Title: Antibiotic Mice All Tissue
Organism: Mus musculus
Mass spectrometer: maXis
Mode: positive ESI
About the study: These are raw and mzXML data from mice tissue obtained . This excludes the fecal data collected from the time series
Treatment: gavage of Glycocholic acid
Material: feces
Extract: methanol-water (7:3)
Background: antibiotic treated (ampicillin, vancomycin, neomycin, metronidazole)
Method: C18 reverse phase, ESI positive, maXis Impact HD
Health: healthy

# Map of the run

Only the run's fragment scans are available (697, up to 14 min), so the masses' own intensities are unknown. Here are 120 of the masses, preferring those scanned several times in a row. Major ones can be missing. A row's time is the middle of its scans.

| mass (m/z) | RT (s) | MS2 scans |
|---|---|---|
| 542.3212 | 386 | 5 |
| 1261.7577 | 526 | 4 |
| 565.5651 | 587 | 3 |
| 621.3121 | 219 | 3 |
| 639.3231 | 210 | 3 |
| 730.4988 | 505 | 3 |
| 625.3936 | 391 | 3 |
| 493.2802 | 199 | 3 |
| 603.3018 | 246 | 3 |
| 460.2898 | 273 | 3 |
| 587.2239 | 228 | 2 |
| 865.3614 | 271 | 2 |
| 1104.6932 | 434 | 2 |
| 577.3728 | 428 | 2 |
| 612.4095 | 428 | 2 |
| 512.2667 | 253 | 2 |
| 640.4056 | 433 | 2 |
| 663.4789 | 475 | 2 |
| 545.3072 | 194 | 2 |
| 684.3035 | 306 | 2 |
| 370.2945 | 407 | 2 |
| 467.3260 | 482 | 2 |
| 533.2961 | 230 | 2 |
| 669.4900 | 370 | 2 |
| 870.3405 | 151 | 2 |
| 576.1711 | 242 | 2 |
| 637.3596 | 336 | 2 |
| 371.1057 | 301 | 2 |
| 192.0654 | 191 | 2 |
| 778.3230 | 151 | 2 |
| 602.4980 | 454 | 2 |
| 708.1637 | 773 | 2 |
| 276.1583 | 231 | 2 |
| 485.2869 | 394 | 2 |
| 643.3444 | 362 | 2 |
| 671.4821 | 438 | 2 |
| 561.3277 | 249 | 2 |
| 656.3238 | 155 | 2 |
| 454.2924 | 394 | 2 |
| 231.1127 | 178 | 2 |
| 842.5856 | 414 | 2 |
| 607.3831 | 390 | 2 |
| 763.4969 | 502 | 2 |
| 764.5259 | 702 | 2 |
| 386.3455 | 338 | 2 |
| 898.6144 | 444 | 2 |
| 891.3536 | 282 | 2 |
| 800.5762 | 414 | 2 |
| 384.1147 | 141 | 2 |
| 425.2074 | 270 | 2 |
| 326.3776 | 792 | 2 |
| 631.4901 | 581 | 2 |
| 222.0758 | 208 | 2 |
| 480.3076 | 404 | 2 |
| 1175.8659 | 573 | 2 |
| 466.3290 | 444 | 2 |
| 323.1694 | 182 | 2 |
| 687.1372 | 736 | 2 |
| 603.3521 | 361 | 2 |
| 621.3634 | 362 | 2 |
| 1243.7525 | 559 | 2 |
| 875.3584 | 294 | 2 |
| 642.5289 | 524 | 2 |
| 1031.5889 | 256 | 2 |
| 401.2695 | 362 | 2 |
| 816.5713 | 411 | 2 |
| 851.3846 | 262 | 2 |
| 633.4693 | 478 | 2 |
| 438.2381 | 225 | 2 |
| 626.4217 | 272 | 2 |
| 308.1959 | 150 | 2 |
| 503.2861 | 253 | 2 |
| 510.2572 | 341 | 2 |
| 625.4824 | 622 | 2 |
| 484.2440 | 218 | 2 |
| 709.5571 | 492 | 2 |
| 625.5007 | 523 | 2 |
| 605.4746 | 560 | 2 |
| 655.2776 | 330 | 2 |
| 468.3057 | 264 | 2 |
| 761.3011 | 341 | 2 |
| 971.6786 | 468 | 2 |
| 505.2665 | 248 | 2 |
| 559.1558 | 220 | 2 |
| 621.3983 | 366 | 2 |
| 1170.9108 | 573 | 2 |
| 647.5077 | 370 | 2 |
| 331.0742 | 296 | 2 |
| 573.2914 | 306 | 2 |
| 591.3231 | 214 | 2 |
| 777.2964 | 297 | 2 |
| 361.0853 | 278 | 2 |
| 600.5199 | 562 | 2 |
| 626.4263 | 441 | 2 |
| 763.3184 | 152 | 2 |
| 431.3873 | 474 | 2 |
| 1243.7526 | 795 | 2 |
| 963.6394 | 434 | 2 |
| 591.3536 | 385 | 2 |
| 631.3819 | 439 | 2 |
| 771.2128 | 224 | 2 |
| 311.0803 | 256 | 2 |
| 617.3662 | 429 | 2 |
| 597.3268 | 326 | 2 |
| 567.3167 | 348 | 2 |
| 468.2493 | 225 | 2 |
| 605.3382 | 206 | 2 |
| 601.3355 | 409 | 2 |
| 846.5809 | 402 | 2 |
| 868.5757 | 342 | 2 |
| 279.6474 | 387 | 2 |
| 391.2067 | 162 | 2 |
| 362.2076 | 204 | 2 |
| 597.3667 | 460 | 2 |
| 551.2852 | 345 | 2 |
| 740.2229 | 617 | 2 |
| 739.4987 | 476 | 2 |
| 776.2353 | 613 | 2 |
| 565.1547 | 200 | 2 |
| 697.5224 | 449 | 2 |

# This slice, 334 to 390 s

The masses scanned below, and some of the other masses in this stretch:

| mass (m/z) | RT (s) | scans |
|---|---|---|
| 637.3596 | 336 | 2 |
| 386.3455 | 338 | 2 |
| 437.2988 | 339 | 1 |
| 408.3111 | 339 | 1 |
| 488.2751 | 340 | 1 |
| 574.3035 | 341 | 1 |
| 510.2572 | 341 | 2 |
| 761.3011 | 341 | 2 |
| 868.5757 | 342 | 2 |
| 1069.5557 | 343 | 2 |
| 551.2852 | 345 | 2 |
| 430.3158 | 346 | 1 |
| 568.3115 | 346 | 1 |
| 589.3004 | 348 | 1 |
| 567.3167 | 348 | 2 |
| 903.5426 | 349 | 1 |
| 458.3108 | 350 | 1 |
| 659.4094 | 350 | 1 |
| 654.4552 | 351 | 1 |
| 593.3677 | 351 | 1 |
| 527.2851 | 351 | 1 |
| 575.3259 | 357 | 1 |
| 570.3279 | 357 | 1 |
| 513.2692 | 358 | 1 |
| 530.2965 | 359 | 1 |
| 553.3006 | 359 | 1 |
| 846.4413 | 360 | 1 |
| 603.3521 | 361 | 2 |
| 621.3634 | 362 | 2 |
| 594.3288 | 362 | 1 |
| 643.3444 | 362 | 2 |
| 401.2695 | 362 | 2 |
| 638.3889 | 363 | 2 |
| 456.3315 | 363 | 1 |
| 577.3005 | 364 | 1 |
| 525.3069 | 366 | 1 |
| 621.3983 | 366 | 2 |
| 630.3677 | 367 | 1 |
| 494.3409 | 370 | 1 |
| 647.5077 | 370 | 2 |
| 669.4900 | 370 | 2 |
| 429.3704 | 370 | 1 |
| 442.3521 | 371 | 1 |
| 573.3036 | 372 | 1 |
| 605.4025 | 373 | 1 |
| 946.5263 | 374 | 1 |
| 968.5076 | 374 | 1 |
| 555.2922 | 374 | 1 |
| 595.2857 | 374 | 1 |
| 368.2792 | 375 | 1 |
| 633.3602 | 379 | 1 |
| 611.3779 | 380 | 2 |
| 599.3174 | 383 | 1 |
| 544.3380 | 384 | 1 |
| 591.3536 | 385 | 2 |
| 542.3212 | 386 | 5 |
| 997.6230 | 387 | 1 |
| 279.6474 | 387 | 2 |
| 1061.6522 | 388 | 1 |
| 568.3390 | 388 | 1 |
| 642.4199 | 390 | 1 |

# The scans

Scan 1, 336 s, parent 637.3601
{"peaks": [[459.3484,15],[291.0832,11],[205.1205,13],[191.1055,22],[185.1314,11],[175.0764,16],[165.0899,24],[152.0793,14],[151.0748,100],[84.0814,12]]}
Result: Small ions: 84.0814 C5H10N+.

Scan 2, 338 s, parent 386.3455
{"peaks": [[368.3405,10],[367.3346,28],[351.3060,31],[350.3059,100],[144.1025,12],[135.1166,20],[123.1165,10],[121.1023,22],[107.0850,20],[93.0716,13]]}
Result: Small ions: 135.1166 C10H15+, 123.1165 C9H15+, 107.0850 C8H11+.

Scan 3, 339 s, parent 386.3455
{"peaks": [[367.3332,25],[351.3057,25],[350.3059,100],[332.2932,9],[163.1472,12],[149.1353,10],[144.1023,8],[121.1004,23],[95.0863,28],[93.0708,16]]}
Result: Small ions: 163.1472 C12H19+, 144.1023 C7H14NO2+, 121.1004 C9H13+.

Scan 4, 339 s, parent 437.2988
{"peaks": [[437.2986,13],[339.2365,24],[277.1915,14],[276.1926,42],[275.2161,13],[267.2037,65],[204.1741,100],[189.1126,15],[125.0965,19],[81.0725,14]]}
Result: Small ions: 125.0965 C8H13O+.

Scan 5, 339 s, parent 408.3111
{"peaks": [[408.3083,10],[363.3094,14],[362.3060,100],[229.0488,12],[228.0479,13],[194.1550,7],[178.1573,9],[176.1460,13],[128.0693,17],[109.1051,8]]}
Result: Tentative composition C24H42NO4+. Confidence 0.80.
Fragment ions: 362.3060: C23H40NO2+ (CH2O2 lost); 408.3083: C24H42NO4+ precursor

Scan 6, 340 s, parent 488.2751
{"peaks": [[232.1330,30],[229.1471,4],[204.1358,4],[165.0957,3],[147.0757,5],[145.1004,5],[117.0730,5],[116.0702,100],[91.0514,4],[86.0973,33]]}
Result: C26H38N3O6+; most likely C26H37N3O6 as [M+H]+. No structure assigned. Confidence 0.72. Class: Carboxylic acids and derivatives. This scan alone may not settle the call.
Fragment ions: 116.0702: C5H10NO2+; 145.1004: C11H13+; 147.0757: C5H11N2O3+; 232.1330: C14H18NO2+

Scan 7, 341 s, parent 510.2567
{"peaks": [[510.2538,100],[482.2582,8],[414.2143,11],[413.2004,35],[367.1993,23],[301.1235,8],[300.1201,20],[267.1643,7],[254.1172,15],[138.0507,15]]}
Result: Appears at about the same time as scan 6, and the two masses fit one molecule, C26H37N3O6, as [M+H]+ there and [M+Na]+ here. So this ion is probably C26H37N3NaO6+.
Fragment ions: 254.1172: C16H16NO2+; 300.1201: C15H19NNaO4+; 510.2538: C26H37N3NaO6+ precursor

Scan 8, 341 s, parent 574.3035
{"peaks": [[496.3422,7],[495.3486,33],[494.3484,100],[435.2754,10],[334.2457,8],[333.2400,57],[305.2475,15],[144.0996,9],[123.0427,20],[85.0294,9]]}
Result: Mass differences fit SO3 to 494.3484.

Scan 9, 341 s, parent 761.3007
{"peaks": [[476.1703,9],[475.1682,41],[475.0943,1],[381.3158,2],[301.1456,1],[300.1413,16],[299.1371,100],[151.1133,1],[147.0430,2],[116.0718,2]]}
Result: [M+H]+ of C39H44N4O12; a weak lead is Bilirubin glucuronide, C=CC1=C(C)C(=Cc2[nH]c(Cc3[nH]c(C=C4NC(=O)C(C)=C4C=C)c(C)c3CCC(=O)O)c(CCC(=O)OC3OC(C(=O)O)C(O)C(O)C3O)c2C)NC1=O or something close to it. Confidence 0.53. Class: Tetrapyrroles and derivatives.
Ranked candidates for C39H44N4O12 [M+H]+: Bilirubin glucuronide, C=CC1=C(C)C(=Cc2[nH]c(Cc3[nH]c(C=C4NC(=O)C(C)=C4C=C)c(C)c3CCC(=O)O)c(CCC(=O)OC3OC(C(=O)O)C(O)C(O)C3O)c2C)NC1=O, p=23%; mono(glucosyluronic acid)bilirubin, C=CC1=C(C)C(=Cc2[nH]c(Cc3[nH]c(C=C4NC(=O)C(C)=C4C=C)c(C)c3CCC(=O)OC3OC(C(=O)O)C(O)C(O)C3O)c(CCC(=O)O)c2C)NC1=O, p=21%; C=CC1=C(C)C(=Cc2[nH]c(Cc3[nH]c(C=C4NC(=O)C(C)=C4C=C)c(C)c3CCC(=O)O)c(CCC(=O)OC3C(O)C(O)OC(C(=O)O)C3O)c2C)NC1=O, p=3%; C=CC1=C(C)C(=Cc2[nH]c(Cc3[nH]c(C=C4NC(=O)C(C)=C4C=C)c(C)c3CCC(=O)O)c(CCC(=O)OC3C(O)OC(C(=O)O)C(O)C3O)c2C)NC1=O, p=3%; not listed, p=50%
Fragment ions: 299.1371: C17H19N2O3+

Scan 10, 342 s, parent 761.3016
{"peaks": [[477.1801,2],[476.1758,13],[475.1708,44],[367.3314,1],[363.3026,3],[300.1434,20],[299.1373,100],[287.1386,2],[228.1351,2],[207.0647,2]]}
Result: [M+H]+ of C39H44N4O12; a weak lead is Bilirubin glucuronide, C=CC1=C(C)C(=Cc2[nH]c(Cc3[nH]c(C=C4NC(=O)C(C)=C4C=C)c(C)c3CCC(=O)O)c(CCC(=O)OC3OC(C(=O)O)C(O)C(O)C3O)c2C)NC1=O or something close to it. Confidence 0.53.
Ranked candidates for C39H44N4O12 [M+H]+: Bilirubin glucuronide, C=CC1=C(C)C(=Cc2[nH]c(Cc3[nH]c(C=C4NC(=O)C(C)=C4C=C)c(C)c3CCC(=O)O)c(CCC(=O)OC3OC(C(=O)O)C(O)C(O)C3O)c2C)NC1=O, p=23%; mono(glucosyluronic acid)bilirubin, C=CC1=C(C)C(=Cc2[nH]c(Cc3[nH]c(C=C4NC(=O)C(C)=C4C=C)c(C)c3CCC(=O)OC3OC(C(=O)O)C(O)C(O)C3O)c(CCC(=O)O)c2C)NC1=O, p=21%; C=CC1=C(C)C(=Cc2[nH]c(Cc3[nH]c(C=C4NC(=O)C(C)=C4C=C)c(C)c3CCC(=O)O)c(CCC(=O)OC3C(O)C(O)OC(C(=O)O)C3O)c2C)NC1=O, p=3%; C=CC1=C(C)C(=Cc2[nH]c(Cc3[nH]c(C=C4NC(=O)C(C)=C4C=C)c(C)c3CCC(=O)O)c(CCC(=O)OC3C(O)OC(C(=O)O)C(O)C3O)c2C)NC1=O, p=3%; not listed, p=50%
Fragment ions: 299.1373: C17H19N2O3+; 475.1708: C23H27N2O9+

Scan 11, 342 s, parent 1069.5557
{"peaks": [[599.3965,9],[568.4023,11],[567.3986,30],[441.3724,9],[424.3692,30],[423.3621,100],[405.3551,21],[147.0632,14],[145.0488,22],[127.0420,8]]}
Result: [M+H]+ of C54H84O21; a weak lead is Soyasaponin bg, CC1=C(O)C(=O)CC(OC2CC(C)(C)CC3C4=CCC5C6(C)CCC(OC7OC(C(=O)O)C(O)C(O)C7OC7OC(CO)C(O)C(O)C7OC7OC(C)C(O)C(O)C7O)C(C)(CO)C6CCC5(C)C4(C)CCC23C)O1 or something close to it. Confidence 0.69.
Fragment ions: 145.0488: C6H9O4+; 405.3551: C23H49O5+; 423.3621: C30H47O+; 424.3692: C30H48O+•; 441.3724: C30H49O2+; 599.3965: C29H59O12+

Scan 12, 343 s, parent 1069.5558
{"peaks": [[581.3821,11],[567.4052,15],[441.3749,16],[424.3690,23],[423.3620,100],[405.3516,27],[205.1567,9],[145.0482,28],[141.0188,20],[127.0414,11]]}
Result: [M+H]+ of C54H84O21; a weak lead is Soyasaponin bg, CC1=C(O)C(=O)CC(OC2CC(C)(C)CC3C4=CCC5C6(C)CCC(OC7OC(C(=O)O)C(O)C(O)C7OC7OC(CO)C(O)C(O)C7OC7OC(C)C(O)C(O)C7O)C(C)(CO)C6CCC5(C)C4(C)CCC23C)O1 or something close to it. Confidence 0.68.
Fragment ions: 141.0188: C6H5O4+; 405.3516: C30H45+; 423.3620: C30H47O+; 424.3690: C30H48O+•

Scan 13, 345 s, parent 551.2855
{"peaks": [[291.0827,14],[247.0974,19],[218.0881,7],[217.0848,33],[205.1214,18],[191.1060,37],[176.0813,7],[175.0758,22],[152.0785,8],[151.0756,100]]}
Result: Tentative composition C29H43O10+. This scan alone may not settle the call. Confidence 0.83.
Fragment ions: 151.0756: C9H11O2+; 175.0758: C11H11O2+; 191.1060: C12H15O2+; 205.1214: C13H17O2+; 217.0848: C13H13O3+

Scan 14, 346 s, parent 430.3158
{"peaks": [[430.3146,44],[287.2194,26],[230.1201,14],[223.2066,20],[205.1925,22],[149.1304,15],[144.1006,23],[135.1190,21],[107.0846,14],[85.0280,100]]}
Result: acylcarnitine; CAR 16:1;O2; C23H43NO6; [M+H]+. Only the carbons, unsaturation and extra oxygens of the chain are known.
Fragment ions: 85.0280: C4H5O2+; 107.0846: C8H11+; 430.3146: C23H44NO6+ precursor

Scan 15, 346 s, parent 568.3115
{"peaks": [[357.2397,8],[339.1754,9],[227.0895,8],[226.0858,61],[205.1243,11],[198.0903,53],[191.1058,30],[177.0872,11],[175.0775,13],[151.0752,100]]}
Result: Tentative composition C29H46NO10+. This scan alone may not settle the call. Confidence 0.79.
Fragment ions: 151.0752: C9H11O2+; 191.1058: C12H15O2+; 198.0903: C13H12NO+; 226.0858: C14H12NO2+

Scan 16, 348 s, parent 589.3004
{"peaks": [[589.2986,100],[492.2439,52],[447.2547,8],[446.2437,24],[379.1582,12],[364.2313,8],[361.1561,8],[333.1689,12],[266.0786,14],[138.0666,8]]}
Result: No annotation.

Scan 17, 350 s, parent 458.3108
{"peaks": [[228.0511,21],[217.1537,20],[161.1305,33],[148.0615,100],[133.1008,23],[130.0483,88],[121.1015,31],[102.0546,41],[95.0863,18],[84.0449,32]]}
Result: Composition C24H44NO7+; not identified further.

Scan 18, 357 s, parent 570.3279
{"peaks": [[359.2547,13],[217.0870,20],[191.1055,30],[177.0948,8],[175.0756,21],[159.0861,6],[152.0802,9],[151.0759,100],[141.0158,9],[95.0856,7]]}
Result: Small ions: 151.0759 C9H11O2+, 95.0856 C7H11+.

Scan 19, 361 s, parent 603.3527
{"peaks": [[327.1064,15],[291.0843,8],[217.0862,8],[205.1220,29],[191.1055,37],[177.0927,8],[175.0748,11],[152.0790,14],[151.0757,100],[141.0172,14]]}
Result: Tentative composition C34H51O9+. Confidence 0.89.
Fragment ions: 141.0172: C6H5O4+; 151.0757: C9H11O2+; 175.0748: C11H11O2+; 191.1055: C12H15O2+; 205.1220: C13H17O2+; 217.0862: C13H13O3+; 291.0843: C15H15O6+; 327.1064: C15H19O8+

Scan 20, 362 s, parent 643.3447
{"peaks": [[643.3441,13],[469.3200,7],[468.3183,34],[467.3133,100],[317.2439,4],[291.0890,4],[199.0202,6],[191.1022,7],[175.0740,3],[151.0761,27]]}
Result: C34H52NaO10+; most likely C34H52O10 as [M+Na]+. No structure assigned. Confidence 0.82.
Fragment ions: 199.0202: C6H8NaO6+; 317.2439: C19H34NaO2+; 467.3133: C28H44NaO4+; 643.3441: C34H52NaO10+ precursor

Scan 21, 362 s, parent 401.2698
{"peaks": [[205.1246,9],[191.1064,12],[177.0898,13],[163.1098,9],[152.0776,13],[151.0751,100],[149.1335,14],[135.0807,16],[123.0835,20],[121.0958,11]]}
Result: C25H37O4+; most likely C25H36O4 as [M+H]+. No structure assigned. This scan alone may not settle the call. Confidence 0.83.
Fragment ions: 135.0807: C9H11O+; 151.0751: C9H11O2+; 177.0898: C11H13O2+; 191.1064: C12H15O2+

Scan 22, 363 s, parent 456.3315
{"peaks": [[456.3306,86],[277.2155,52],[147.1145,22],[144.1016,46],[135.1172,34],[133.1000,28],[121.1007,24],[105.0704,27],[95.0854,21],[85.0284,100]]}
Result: [M+H]+ of CAR 18:2;O2, C25H45NO6 (rule-based lipid annotation).
Fragment ions: 85.0284: C4H5O2+; 95.0854: C7H11+; 105.0704: C8H9+; 121.1007: C9H13+; 133.1000: C10H13+; 135.1172: C10H15+; 144.1016: C7H14NO2+; 277.2155: C18H29O2+; 456.3306: C25H46NO6+ precursor

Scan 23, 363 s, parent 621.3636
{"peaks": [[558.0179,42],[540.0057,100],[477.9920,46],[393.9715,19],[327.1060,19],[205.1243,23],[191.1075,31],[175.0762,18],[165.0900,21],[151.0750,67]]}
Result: Elutes with scan 20, and together they fit one molecule, C34H52O10, as [M+Na]+ there and [M+H]+ here. So this ion is probably C34H53O10+.

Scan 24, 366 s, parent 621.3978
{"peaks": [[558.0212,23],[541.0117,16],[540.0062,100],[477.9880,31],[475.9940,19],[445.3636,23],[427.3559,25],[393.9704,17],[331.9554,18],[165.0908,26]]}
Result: Mass differences fit C6H8O6 to 445.3636.

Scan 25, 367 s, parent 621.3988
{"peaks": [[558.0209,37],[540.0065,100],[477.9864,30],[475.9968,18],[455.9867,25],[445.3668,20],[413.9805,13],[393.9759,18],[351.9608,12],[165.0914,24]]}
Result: Tentative composition C35H57O9+. This ion alone may not settle the call. Some main peaks are unassigned, so the spectrum may be mixed.

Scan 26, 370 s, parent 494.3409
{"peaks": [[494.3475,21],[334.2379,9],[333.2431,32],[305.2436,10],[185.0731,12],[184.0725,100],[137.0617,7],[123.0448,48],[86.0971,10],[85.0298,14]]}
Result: Small ions: 86.0971 C5H12N+.

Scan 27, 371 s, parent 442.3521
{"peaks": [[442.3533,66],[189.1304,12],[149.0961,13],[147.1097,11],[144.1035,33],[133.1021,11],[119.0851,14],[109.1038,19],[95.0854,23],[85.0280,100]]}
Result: Tentative composition C25H48NO5+. This scan alone may not settle the call. Confidence 0.87.
Fragment ions: 85.0280: C4H5O2+; 95.0854: C7H11+; 119.0851: C9H11+; 149.0961: C10H13O+; 442.3533: C25H48NO5+ precursor

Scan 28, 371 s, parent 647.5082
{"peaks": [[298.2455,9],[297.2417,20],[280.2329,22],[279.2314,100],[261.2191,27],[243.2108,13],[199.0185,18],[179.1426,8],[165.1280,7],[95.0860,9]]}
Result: Tentative composition C36H71O9+. Confidence 0.57.
Fragment ions: 95.0860: C7H11+; 165.1280: C11H17O+; 179.1426: C12H19O+; 243.2108: C18H27+; 279.2314: C18H31O2+; 297.2417: C18H33O3+

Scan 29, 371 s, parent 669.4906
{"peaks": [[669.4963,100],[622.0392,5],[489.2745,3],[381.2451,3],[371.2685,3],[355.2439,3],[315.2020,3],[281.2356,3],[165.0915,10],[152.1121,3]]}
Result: Small ions: 165.0915 C10H13O2+.

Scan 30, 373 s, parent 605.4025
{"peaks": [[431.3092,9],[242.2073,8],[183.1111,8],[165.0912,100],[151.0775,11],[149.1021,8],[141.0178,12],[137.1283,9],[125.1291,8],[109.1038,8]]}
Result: Tentative composition C35H57O8+. Confidence 0.89. Class: Prenol lipids.
Fragment ions: 141.0178: C6H5O4+; 165.0912: C10H13O2+

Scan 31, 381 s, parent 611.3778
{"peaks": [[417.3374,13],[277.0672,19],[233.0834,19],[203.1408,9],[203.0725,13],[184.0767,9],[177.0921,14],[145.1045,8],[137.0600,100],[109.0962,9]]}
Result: Tentative composition C33H55O10+. This scan alone may not settle the call. Confidence 0.78.
Fragment ions: 137.0600: C8H9O2+; 417.3374: C27H45O3+

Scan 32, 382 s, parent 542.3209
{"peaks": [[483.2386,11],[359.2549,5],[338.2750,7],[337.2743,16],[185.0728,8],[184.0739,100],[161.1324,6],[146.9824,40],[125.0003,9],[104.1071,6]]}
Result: Tentative composition C26H50NNaO7P+. Confidence 0.87. Class: Glycerophospholipids.
Fragment ions: 104.1071: C5H14NO+; 146.9824: C2H5NaO4P+; 161.1324: C12H17+; 337.2743: C21H37O3+; 359.2549: C21H36NaO3+

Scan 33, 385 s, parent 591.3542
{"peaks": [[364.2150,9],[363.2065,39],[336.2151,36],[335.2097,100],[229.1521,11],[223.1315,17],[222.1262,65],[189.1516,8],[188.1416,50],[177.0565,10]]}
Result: Tentative composition C34H47N4O5+. Confidence 0.63.
Fragment ions: 177.0565: C13H7N+•; 222.1262: C16H16N+; 335.2097: C22H27N2O+; 363.2065: C23H27N2O2+

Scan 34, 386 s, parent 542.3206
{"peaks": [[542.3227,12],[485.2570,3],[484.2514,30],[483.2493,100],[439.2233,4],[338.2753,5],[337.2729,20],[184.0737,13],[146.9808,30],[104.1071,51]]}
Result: Composition C26H50NNaO7P+; not identified further. Confidence 0.99.
Fragment ions: 104.1071: C5H14NO+; 146.9808: C2H5NaO4P+; 337.2729: C21H37O3+; 483.2493: C23H41NaO7P+ (C3H9N lost); 542.3227: C26H50NNaO7P+ precursor

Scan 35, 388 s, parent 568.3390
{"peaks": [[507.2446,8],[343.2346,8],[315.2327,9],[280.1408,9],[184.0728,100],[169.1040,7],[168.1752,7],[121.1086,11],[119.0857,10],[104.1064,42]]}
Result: [M+H]+ of LPC 22:6, C30H50NO7P (rule-based lipid annotation).
Fragment ions: 104.1064: C5H14NO+; 119.0857: C9H11+; 168.1752: C11H22N+; 184.0728: C5H15NO4P+; 315.2327: C21H31O2+

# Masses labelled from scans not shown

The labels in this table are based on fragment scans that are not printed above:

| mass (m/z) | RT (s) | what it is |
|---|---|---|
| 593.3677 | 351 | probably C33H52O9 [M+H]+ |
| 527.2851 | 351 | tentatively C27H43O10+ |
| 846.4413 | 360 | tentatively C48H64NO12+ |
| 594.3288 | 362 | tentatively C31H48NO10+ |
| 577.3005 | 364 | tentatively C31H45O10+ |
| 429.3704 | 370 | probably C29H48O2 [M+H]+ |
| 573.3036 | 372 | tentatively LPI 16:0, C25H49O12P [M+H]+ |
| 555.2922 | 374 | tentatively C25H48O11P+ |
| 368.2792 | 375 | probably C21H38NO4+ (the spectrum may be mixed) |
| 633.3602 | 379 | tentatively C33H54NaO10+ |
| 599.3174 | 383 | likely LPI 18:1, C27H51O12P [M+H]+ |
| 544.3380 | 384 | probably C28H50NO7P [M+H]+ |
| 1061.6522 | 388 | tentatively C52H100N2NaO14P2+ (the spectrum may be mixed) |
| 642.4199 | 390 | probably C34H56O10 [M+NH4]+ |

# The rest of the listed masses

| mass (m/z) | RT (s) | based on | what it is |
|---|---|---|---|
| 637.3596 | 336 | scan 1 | unknown |
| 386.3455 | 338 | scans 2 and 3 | unknown |
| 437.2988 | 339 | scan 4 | unknown |
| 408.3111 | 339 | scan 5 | tentatively C24H42NO4+ |
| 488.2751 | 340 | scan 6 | probably C26H37N3O6 [M+H]+ |
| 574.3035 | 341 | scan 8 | unknown |
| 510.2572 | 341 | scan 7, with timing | probably [M+Na]+ of the molecule that gives 488.2751 (C26H37N3O6) |
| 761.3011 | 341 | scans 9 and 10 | tentatively Bilirubin glucuronide or an isomer, C39H44N4O12 [M+H]+ |
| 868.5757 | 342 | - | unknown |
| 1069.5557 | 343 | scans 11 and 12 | tentatively Soyasaponin bg or an isomer, C54H84O21 [M+H]+ |
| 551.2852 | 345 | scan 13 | tentatively C29H43O10+ |
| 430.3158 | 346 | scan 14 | CAR 16:1;O2, C23H43NO6 [M+H]+ |
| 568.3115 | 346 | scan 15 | tentatively C29H46NO10+ |
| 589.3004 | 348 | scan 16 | unknown |
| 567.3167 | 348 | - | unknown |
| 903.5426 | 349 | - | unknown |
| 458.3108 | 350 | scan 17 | probably C24H44NO7+ |
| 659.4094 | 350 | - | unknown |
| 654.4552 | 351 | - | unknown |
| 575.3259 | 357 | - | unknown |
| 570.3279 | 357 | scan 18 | unknown |
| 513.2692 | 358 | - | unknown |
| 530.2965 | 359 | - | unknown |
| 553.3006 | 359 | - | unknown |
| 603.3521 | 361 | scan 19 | tentatively C34H51O9+ |
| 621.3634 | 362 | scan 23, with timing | probably [M+H]+ of the molecule that gives 643.3444 (C34H52O10) |
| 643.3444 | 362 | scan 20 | probably C34H52O10 [M+Na]+ |
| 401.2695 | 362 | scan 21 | probably C25H36O4 [M+H]+ |
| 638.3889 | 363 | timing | probably [M+NH4]+ of the molecule that gives 643.3444 (C34H52O10) |
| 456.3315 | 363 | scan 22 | CAR 18:2;O2, C25H45NO6 [M+H]+ |
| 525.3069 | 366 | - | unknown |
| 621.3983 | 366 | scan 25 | tentatively C35H57O9+ (the spectrum may be mixed) |
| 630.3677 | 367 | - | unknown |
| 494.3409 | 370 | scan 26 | unknown |
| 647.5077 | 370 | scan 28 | tentatively C36H71O9+ |
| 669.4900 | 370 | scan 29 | unknown |
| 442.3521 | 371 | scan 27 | tentatively C25H48NO5+ |
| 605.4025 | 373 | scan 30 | tentatively C35H57O8+ |
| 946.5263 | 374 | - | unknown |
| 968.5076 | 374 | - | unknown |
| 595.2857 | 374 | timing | probably [M+Na]+ of the molecule that gives 573.3036 (tentatively LPI 16:0) |
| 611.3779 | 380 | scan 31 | tentatively C33H55O10+ |
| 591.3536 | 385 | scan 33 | tentatively C34H47N4O5+ |
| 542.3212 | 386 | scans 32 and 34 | tentatively C26H50NNaO7P+ |
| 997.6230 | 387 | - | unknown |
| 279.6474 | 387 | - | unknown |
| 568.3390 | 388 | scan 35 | LPC 22:6, C30H50NO7P [M+H]+ |

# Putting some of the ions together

- At 340 s, 2 masses probably come from one molecule, C26H37N3O6: 488.2751 [M+H]+ and 510.2572 [M+Na]+.
- At 362 s, 3 masses probably come from one molecule, C34H52O10: 643.3444 [M+Na]+, 621.3634 [M+H]+ and 638.3889 [M+NH4]+.
- At 372 s, 2 masses probably come from one molecule, tentatively LPI 16:0 (C25H49O12P): 573.3036 [M+H]+ and 595.2857 [M+Na]+.